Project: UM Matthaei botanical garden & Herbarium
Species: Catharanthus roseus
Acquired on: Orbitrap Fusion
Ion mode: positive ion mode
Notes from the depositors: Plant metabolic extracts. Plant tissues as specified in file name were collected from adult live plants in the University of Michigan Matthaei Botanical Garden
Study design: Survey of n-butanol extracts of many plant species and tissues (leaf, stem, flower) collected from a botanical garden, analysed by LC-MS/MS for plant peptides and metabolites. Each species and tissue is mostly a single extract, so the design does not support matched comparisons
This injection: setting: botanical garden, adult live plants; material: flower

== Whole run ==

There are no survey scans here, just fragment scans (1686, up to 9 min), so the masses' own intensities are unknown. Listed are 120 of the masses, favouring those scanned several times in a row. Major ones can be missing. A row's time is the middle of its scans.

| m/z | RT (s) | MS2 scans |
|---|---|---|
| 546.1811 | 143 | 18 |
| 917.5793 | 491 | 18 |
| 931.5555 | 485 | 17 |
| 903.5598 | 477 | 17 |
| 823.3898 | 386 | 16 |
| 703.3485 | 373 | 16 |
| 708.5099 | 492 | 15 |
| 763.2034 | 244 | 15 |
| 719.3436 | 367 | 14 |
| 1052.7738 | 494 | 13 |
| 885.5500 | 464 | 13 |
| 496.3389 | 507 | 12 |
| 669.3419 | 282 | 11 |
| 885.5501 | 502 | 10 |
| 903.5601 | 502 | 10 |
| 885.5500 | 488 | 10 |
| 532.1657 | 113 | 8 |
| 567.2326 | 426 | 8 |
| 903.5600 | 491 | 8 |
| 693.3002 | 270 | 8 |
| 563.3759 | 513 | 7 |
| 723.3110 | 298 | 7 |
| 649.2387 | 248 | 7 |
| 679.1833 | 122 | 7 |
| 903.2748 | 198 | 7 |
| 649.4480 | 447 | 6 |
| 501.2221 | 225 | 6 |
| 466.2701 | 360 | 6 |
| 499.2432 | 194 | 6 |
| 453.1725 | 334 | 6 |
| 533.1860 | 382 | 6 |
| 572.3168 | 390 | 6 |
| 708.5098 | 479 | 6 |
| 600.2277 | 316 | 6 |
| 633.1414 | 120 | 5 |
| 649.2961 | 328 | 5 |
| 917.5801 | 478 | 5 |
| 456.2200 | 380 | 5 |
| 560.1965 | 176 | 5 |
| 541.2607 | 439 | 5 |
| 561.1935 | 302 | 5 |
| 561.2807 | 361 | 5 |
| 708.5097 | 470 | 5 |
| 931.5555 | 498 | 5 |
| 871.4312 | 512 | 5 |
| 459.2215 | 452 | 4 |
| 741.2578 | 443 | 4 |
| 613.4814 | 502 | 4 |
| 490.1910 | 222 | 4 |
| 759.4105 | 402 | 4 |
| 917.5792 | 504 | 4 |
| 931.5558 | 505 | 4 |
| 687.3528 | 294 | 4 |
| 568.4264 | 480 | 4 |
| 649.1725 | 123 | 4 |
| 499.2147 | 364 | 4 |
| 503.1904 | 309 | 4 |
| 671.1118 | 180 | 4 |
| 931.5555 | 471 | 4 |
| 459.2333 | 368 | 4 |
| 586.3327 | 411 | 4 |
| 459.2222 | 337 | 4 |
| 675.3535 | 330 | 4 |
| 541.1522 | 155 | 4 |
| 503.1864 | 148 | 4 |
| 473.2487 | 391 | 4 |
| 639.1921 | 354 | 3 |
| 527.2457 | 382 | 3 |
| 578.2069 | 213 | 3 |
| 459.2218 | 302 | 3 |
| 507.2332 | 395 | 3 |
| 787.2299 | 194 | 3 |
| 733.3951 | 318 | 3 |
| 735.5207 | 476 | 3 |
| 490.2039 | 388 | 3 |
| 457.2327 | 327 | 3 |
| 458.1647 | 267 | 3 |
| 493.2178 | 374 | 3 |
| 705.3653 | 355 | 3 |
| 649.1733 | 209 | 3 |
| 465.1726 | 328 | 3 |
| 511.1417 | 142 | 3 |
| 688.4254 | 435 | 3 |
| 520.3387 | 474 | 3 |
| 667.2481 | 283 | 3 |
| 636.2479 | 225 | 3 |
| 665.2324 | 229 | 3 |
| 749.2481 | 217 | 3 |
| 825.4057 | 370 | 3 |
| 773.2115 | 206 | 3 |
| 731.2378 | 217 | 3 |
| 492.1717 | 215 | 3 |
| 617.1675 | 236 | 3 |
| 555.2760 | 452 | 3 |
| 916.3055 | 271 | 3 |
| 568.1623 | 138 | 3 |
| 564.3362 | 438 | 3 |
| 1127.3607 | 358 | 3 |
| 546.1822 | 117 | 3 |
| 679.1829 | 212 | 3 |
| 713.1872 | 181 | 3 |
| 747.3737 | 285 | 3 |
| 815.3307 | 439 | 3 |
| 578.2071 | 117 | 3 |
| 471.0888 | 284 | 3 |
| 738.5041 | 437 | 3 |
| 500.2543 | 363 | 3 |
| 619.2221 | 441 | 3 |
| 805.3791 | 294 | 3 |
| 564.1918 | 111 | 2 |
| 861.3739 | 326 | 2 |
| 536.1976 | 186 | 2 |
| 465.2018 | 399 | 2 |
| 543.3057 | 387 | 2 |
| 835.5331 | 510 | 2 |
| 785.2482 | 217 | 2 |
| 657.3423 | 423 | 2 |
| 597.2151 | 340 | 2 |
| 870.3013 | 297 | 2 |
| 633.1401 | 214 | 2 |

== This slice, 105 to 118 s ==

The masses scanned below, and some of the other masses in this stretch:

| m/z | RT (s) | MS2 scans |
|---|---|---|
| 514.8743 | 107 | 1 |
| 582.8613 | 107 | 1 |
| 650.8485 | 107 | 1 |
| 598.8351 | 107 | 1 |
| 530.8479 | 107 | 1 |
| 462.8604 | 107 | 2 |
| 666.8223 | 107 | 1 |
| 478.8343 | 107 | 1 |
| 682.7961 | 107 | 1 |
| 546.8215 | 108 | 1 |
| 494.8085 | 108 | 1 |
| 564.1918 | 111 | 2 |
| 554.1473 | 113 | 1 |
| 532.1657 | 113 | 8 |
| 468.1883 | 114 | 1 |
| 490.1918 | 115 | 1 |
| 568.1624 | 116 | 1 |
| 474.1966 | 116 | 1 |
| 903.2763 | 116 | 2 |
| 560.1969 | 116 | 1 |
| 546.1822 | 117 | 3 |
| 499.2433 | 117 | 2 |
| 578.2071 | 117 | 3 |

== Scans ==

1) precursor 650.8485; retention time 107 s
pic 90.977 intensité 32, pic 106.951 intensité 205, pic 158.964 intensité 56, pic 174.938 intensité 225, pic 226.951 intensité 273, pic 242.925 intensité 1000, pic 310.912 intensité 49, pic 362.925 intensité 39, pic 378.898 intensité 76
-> Reads as inorganic or metal-containing ion.

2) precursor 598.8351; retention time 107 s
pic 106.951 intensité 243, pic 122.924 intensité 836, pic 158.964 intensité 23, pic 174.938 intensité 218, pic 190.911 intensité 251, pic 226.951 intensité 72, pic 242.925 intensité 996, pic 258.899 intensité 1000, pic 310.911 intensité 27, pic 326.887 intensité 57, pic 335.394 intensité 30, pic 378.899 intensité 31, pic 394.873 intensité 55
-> Reads as inorganic or metal-containing ion.

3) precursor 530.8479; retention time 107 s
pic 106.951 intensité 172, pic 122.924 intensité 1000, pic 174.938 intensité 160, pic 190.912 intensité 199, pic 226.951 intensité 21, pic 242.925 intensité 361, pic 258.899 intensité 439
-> Reads as inorganic or metal-containing ion.

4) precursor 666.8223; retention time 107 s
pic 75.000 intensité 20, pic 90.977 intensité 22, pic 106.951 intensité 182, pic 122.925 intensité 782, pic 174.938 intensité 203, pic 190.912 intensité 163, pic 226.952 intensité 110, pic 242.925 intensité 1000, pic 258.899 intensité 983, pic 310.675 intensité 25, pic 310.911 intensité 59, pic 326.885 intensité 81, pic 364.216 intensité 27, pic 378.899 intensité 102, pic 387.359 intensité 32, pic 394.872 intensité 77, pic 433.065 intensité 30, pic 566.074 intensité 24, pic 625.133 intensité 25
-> Reads as inorganic or metal-containing ion.

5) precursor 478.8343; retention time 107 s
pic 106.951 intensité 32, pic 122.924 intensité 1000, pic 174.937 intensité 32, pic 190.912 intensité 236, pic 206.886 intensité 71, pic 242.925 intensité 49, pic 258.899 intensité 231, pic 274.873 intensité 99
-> Reads as inorganic or metal-containing ion.

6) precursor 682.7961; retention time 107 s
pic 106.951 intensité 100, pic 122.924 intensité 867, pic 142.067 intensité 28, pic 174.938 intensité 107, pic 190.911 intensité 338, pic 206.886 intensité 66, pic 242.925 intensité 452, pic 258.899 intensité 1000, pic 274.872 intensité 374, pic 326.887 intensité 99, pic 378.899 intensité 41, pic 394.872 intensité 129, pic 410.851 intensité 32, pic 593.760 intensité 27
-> Reads as inorganic or metal-containing ion.

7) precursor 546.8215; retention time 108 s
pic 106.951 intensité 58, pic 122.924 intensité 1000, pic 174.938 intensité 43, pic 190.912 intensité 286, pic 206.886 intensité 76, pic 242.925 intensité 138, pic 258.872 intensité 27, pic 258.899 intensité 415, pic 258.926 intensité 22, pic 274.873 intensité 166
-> Reads as inorganic or metal-containing ion.

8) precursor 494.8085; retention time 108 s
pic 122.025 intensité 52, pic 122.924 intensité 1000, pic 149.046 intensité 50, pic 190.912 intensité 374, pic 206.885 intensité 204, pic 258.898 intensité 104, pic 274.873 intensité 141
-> Reads as inorganic or metal-containing ion.

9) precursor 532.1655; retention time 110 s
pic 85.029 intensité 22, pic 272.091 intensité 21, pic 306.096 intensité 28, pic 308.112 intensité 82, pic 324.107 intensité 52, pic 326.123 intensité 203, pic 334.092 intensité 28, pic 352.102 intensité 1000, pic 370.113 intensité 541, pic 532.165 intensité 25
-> The ion is C22H30NO14+.
Peak assignments: 532.165 C22H30NO14+ (precursor); 370.113 C16H20NO9+; 352.102 C16H18NO8+; 326.123 C15H20NO7+; 324.107 C15H18NO7+; 308.112 C15H18NO6+

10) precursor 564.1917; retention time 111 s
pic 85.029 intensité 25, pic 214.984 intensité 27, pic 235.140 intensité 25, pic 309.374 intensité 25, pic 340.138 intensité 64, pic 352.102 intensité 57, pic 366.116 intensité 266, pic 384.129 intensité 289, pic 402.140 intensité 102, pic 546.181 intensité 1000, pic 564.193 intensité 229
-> Tentative composition C23H34NO15+. A better scan would help confirm this.
Peak assignments: 564.193 C23H34NO15+ (precursor); 546.181 C23H32NO14+ loss of H2O; 402.140 C17H24NO10+; 384.129 C17H22NO9+; 366.116 C14H22O11+•; 352.102 C16H18NO8+; 340.138 C16H22NO7+

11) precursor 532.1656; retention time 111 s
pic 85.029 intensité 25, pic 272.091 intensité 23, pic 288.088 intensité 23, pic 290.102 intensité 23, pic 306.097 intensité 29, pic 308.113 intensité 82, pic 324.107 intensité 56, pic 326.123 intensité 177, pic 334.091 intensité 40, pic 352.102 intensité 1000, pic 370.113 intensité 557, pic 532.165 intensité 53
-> The ion is C22H30NO14+.
Peak assignments: 532.165 C22H30NO14+ (precursor); 370.113 C16H20NO9+; 352.102 C16H18NO8+; 326.123 C15H20NO7+; 324.107 C15H18NO7+; 308.113 C15H18NO6+

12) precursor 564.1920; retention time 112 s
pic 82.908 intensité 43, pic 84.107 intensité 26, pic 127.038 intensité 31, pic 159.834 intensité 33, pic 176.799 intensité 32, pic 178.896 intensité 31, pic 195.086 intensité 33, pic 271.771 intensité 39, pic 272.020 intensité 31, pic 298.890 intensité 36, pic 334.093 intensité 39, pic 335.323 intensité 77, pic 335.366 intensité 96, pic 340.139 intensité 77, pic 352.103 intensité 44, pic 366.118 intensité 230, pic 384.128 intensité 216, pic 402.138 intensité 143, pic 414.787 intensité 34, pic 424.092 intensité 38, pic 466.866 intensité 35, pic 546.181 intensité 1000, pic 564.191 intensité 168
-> Tentative composition C23H34NO15+. A better scan would help confirm this.
Peak assignments: 564.191 C23H34NO15+ (precursor); 546.181 C23H32NO14+ loss of H2O; 402.138 C17H24NO10+; 384.128 C17H22NO9+; 366.118 C17H20NO8+; 352.103 C16H18NO8+; 340.139 C16H22NO7+

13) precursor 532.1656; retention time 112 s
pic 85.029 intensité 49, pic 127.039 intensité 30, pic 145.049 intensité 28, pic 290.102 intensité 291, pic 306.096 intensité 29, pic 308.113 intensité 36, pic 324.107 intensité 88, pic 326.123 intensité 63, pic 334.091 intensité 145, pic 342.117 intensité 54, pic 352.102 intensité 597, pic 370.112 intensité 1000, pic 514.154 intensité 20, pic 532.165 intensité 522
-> The ion is C22H30NO14+.
Peak assignments: 532.165 C22H30NO14+ (precursor); 370.112 C16H20NO9+; 352.102 C16H18NO8+; 342.117 C15H20NO8+; 334.091 C16H16NO7+; 326.123 C15H20NO7+; 324.107 C15H18NO7+; 290.102 C15H16NO5+; 85.029 C4H5O2+

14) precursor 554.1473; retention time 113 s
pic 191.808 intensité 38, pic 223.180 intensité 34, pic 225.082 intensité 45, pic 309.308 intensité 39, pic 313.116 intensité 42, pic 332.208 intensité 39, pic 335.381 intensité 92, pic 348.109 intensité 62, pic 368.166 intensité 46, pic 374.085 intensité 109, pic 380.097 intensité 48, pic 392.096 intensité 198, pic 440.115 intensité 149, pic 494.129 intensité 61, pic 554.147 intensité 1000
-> The ion is C22H29NNaO14+. This ion alone may not settle the call.
Peak assignments: 554.147 C22H29NNaO14+ (precursor); 440.115 C17H23NNaO11+; 392.096 C16H19NNaO9+; 380.097 C17H18NO9+; 374.085 C16H17NNaO8+; 313.116 C14H19NO7+•

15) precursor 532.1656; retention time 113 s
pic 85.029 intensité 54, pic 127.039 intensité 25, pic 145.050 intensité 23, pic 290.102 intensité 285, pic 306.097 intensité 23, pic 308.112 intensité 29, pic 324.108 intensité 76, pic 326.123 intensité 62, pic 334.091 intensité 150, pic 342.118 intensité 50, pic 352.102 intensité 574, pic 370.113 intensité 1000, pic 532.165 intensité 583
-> The ion is C22H30NO14+.
Peak assignments: 532.165 C22H30NO14+ (precursor); 370.113 C16H20NO9+; 352.102 C16H18NO8+; 342.118 C15H20NO8+; 334.091 C16H16NO7+; 326.123 C15H20NO7+; 324.108 C15H18NO7+; 290.102 C15H16NO5+; 85.029 C4H5O2+

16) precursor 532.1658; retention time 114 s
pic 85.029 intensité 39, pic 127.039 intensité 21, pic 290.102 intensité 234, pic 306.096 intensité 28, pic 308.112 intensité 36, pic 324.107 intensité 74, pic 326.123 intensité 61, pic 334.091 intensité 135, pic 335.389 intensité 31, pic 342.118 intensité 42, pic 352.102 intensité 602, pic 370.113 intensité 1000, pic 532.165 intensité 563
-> The ion is C22H30NO14+.
Peak assignments: 532.165 C22H30NO14+ (precursor); 370.113 C16H20NO9+; 352.102 C16H18NO8+; 342.118 C15H20NO8+; 334.091 C16H16NO7+; 326.123 C15H20NO7+; 324.107 C15H18NO7+; 290.102 C15H16NO5+

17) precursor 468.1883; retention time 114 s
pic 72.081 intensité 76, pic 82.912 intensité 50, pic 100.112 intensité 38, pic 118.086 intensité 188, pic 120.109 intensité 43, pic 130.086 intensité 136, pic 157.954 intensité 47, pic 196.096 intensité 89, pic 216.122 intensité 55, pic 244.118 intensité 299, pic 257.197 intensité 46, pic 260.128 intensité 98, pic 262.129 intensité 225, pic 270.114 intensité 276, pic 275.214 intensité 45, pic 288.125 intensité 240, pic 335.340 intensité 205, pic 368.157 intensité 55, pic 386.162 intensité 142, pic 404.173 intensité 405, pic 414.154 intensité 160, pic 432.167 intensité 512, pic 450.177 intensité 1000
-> Ion C22H30NO10+, likely [M+H]+ of C22H29NO10; structure open. A better scan would help confirm this.
Peak assignments: 450.177 C22H28NO9+ loss of H2O; 432.167 C22H26NO8+ loss of 2 H2O; 414.154 C22H24NO7+ loss of 3 H2O; 262.129 C11H20NO6+; 260.128 C15H18NO3+; 244.118 C11H18NO5+; 216.122 C10H18NO4+; 196.096 C10H14NO3+; 130.086 C6H12NO2+; 118.086 C5H12NO2+; 72.081 C4H10N+

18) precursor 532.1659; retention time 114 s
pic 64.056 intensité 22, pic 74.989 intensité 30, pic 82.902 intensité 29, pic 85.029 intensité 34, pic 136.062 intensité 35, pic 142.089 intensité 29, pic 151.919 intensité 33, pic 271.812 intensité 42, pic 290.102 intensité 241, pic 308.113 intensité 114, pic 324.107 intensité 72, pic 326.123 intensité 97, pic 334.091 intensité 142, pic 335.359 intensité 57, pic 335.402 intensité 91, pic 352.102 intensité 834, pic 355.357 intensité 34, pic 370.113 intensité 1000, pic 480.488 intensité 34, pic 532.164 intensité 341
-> The ion is C22H30NO14+.
Peak assignments: 532.164 C22H30NO14+ (precursor); 370.113 C16H20NO9+; 352.102 C16H18NO8+; 334.091 C16H16NO7+; 326.123 C15H20NO7+; 324.107 C15H18NO7+; 308.113 C15H18NO6+; 290.102 C15H16NO5+

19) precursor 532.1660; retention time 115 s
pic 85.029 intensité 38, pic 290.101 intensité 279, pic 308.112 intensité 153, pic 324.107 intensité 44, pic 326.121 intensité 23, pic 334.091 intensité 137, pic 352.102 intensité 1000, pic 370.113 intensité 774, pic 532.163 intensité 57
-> The ion is C22H30NO14+.
Peak assignments: 532.163 C22H30NO14+ (precursor); 370.113 C16H20NO9+; 352.102 C16H18NO8+; 334.091 C16H16NO7+; 324.107 C15H18NO7+; 308.112 C15H18NO6+; 290.101 C15H16NO5+

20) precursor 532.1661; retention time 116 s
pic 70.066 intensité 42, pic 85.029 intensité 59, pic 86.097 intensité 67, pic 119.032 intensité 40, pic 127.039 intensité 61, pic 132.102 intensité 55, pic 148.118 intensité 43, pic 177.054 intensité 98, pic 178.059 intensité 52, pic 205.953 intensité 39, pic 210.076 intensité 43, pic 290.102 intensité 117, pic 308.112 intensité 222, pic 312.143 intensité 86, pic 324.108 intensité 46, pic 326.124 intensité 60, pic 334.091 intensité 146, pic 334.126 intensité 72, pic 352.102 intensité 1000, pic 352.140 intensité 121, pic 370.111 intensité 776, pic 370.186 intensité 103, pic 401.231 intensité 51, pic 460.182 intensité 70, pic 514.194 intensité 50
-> The ion is C22H30NO14+.
Peak assignments: 460.182 C20H30NO11+ loss of C2O3; 370.186 C18H28NO7+; 352.140 C17H22NO7+; 352.102 C16H18NO8+; 334.091 C16H16NO7+; 326.124 C15H20NO7+; 324.108 C15H18NO7+; 312.143 C15H22NO6+; 308.112 C15H18NO6+; 290.102 C15H16NO5+; 210.076 C10H12NO4+; 177.054 C10H9O3+; 132.102 C6H14NO2+; 127.039 C6H7O3+; 86.097 C5H12N+; 85.029 C4H5O2+; 70.066 C4H8N+

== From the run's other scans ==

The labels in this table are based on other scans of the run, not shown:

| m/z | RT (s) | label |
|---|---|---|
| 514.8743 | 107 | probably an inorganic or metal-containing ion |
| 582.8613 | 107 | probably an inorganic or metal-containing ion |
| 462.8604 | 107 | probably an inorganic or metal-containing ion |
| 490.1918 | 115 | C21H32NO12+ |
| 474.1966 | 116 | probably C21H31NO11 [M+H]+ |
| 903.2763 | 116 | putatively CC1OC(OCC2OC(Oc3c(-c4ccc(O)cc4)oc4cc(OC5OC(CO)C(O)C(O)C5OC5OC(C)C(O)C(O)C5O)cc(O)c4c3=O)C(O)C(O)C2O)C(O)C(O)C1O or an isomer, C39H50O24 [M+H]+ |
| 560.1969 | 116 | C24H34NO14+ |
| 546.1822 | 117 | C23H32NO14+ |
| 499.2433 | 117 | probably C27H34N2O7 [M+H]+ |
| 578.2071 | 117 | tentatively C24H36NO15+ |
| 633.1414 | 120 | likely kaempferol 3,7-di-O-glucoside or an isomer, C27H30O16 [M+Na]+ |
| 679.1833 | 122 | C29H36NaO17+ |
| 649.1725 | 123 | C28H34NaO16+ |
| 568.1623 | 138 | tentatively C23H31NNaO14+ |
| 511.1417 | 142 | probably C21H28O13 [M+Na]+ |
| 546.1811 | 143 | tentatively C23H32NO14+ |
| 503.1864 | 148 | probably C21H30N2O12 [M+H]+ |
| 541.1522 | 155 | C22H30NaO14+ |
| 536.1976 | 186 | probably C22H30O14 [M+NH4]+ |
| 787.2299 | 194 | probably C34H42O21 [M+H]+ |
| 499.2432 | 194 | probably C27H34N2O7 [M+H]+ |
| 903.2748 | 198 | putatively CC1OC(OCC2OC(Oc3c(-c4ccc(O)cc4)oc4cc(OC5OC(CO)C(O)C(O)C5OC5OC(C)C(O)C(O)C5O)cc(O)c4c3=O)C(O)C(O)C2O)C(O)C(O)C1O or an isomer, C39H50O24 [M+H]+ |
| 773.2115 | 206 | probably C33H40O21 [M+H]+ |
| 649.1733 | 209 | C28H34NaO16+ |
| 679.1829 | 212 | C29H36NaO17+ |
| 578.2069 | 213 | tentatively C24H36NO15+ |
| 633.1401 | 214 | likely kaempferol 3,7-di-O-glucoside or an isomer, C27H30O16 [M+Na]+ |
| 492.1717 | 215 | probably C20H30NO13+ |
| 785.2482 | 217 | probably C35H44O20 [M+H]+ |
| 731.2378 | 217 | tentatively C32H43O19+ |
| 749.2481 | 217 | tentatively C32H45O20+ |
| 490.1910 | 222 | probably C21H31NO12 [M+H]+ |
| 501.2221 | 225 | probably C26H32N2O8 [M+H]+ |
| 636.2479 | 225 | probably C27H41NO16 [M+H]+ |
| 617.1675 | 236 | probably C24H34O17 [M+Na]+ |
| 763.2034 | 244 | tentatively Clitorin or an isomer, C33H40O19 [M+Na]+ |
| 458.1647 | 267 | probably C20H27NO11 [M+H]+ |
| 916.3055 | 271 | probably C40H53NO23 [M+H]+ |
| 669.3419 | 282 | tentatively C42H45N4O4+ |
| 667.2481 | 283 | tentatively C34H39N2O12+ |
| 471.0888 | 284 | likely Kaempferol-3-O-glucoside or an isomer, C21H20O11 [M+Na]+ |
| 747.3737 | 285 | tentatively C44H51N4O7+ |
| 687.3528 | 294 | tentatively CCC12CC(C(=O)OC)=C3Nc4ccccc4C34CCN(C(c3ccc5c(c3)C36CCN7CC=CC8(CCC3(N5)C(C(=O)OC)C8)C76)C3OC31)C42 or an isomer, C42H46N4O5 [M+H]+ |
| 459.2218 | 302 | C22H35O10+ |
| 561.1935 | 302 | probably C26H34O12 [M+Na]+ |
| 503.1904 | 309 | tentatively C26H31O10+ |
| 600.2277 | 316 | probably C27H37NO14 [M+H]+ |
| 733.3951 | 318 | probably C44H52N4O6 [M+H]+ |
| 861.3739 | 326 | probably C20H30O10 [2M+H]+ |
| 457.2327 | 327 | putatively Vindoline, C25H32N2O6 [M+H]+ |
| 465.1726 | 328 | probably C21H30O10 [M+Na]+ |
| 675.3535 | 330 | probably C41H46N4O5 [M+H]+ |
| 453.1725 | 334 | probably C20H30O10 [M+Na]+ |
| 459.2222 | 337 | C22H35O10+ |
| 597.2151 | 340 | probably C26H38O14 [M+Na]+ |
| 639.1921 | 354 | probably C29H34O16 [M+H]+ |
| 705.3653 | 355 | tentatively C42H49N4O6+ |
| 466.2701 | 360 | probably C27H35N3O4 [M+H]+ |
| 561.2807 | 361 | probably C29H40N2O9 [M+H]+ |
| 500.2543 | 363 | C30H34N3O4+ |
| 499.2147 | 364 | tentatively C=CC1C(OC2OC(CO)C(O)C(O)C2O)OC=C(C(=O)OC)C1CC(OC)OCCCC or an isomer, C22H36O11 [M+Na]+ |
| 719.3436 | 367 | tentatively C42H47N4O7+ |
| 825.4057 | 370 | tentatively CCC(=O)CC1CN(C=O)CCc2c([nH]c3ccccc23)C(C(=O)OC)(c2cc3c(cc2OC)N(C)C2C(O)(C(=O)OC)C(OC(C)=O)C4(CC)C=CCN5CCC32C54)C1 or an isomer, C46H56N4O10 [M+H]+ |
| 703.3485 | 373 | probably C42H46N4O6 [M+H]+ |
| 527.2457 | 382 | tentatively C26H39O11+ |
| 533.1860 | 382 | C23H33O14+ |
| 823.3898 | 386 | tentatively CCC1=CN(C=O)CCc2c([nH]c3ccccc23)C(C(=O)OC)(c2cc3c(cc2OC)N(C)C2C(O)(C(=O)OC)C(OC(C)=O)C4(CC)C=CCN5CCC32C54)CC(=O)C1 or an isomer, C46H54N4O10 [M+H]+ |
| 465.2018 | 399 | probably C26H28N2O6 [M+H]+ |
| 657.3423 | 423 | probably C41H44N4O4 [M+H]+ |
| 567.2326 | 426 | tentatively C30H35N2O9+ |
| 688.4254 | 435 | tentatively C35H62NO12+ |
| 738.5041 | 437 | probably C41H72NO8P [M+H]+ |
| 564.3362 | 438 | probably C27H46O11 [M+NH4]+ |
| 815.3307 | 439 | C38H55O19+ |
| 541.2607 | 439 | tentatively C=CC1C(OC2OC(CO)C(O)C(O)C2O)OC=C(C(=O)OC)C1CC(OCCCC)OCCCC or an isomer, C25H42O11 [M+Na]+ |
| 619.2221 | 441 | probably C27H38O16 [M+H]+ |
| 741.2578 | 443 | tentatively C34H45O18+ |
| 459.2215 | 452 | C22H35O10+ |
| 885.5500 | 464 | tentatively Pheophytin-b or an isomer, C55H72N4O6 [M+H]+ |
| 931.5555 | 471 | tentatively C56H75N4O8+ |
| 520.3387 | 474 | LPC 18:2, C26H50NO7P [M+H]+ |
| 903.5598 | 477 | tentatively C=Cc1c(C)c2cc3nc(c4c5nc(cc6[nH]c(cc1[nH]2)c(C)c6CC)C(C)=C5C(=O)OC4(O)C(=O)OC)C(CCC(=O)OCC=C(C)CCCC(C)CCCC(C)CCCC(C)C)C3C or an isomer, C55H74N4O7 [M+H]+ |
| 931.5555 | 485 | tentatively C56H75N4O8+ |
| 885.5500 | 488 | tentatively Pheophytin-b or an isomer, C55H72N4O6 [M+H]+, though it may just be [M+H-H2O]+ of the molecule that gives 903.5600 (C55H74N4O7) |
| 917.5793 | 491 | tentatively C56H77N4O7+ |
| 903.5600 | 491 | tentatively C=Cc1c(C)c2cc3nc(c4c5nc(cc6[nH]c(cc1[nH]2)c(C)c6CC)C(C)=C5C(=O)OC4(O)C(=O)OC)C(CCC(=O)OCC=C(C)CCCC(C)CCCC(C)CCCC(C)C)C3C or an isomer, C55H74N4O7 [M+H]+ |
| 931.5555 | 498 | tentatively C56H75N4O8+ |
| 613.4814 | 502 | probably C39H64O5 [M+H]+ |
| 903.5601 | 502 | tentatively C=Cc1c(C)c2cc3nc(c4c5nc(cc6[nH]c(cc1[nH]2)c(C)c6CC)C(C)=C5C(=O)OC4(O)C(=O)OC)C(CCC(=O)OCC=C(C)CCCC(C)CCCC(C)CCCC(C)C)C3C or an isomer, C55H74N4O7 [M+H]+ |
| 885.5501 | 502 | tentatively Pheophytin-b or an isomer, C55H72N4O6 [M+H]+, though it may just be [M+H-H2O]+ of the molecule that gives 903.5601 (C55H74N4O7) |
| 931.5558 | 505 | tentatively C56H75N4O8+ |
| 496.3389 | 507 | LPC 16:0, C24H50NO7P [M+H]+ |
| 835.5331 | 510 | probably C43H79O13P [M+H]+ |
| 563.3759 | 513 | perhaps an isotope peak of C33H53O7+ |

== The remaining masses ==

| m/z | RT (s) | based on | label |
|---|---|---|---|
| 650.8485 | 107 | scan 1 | probably an inorganic or metal-containing ion |
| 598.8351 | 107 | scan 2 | probably an inorganic or metal-containing ion |
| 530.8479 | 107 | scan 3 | probably an inorganic or metal-containing ion |
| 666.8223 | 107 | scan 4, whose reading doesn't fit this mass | unknown |
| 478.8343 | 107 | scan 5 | probably an inorganic or metal-containing ion |
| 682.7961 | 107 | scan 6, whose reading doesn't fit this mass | unknown |
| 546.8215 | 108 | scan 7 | probably an inorganic or metal-containing ion |
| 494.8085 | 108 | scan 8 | probably an inorganic or metal-containing ion |
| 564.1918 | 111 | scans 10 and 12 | tentatively C23H34NO15+ |
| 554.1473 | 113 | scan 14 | probably C22H29NNaO14+ |
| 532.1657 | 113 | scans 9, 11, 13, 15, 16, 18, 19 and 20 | C22H30NO14+ |
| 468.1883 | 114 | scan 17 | probably C22H29NO10 [M+H]+ |
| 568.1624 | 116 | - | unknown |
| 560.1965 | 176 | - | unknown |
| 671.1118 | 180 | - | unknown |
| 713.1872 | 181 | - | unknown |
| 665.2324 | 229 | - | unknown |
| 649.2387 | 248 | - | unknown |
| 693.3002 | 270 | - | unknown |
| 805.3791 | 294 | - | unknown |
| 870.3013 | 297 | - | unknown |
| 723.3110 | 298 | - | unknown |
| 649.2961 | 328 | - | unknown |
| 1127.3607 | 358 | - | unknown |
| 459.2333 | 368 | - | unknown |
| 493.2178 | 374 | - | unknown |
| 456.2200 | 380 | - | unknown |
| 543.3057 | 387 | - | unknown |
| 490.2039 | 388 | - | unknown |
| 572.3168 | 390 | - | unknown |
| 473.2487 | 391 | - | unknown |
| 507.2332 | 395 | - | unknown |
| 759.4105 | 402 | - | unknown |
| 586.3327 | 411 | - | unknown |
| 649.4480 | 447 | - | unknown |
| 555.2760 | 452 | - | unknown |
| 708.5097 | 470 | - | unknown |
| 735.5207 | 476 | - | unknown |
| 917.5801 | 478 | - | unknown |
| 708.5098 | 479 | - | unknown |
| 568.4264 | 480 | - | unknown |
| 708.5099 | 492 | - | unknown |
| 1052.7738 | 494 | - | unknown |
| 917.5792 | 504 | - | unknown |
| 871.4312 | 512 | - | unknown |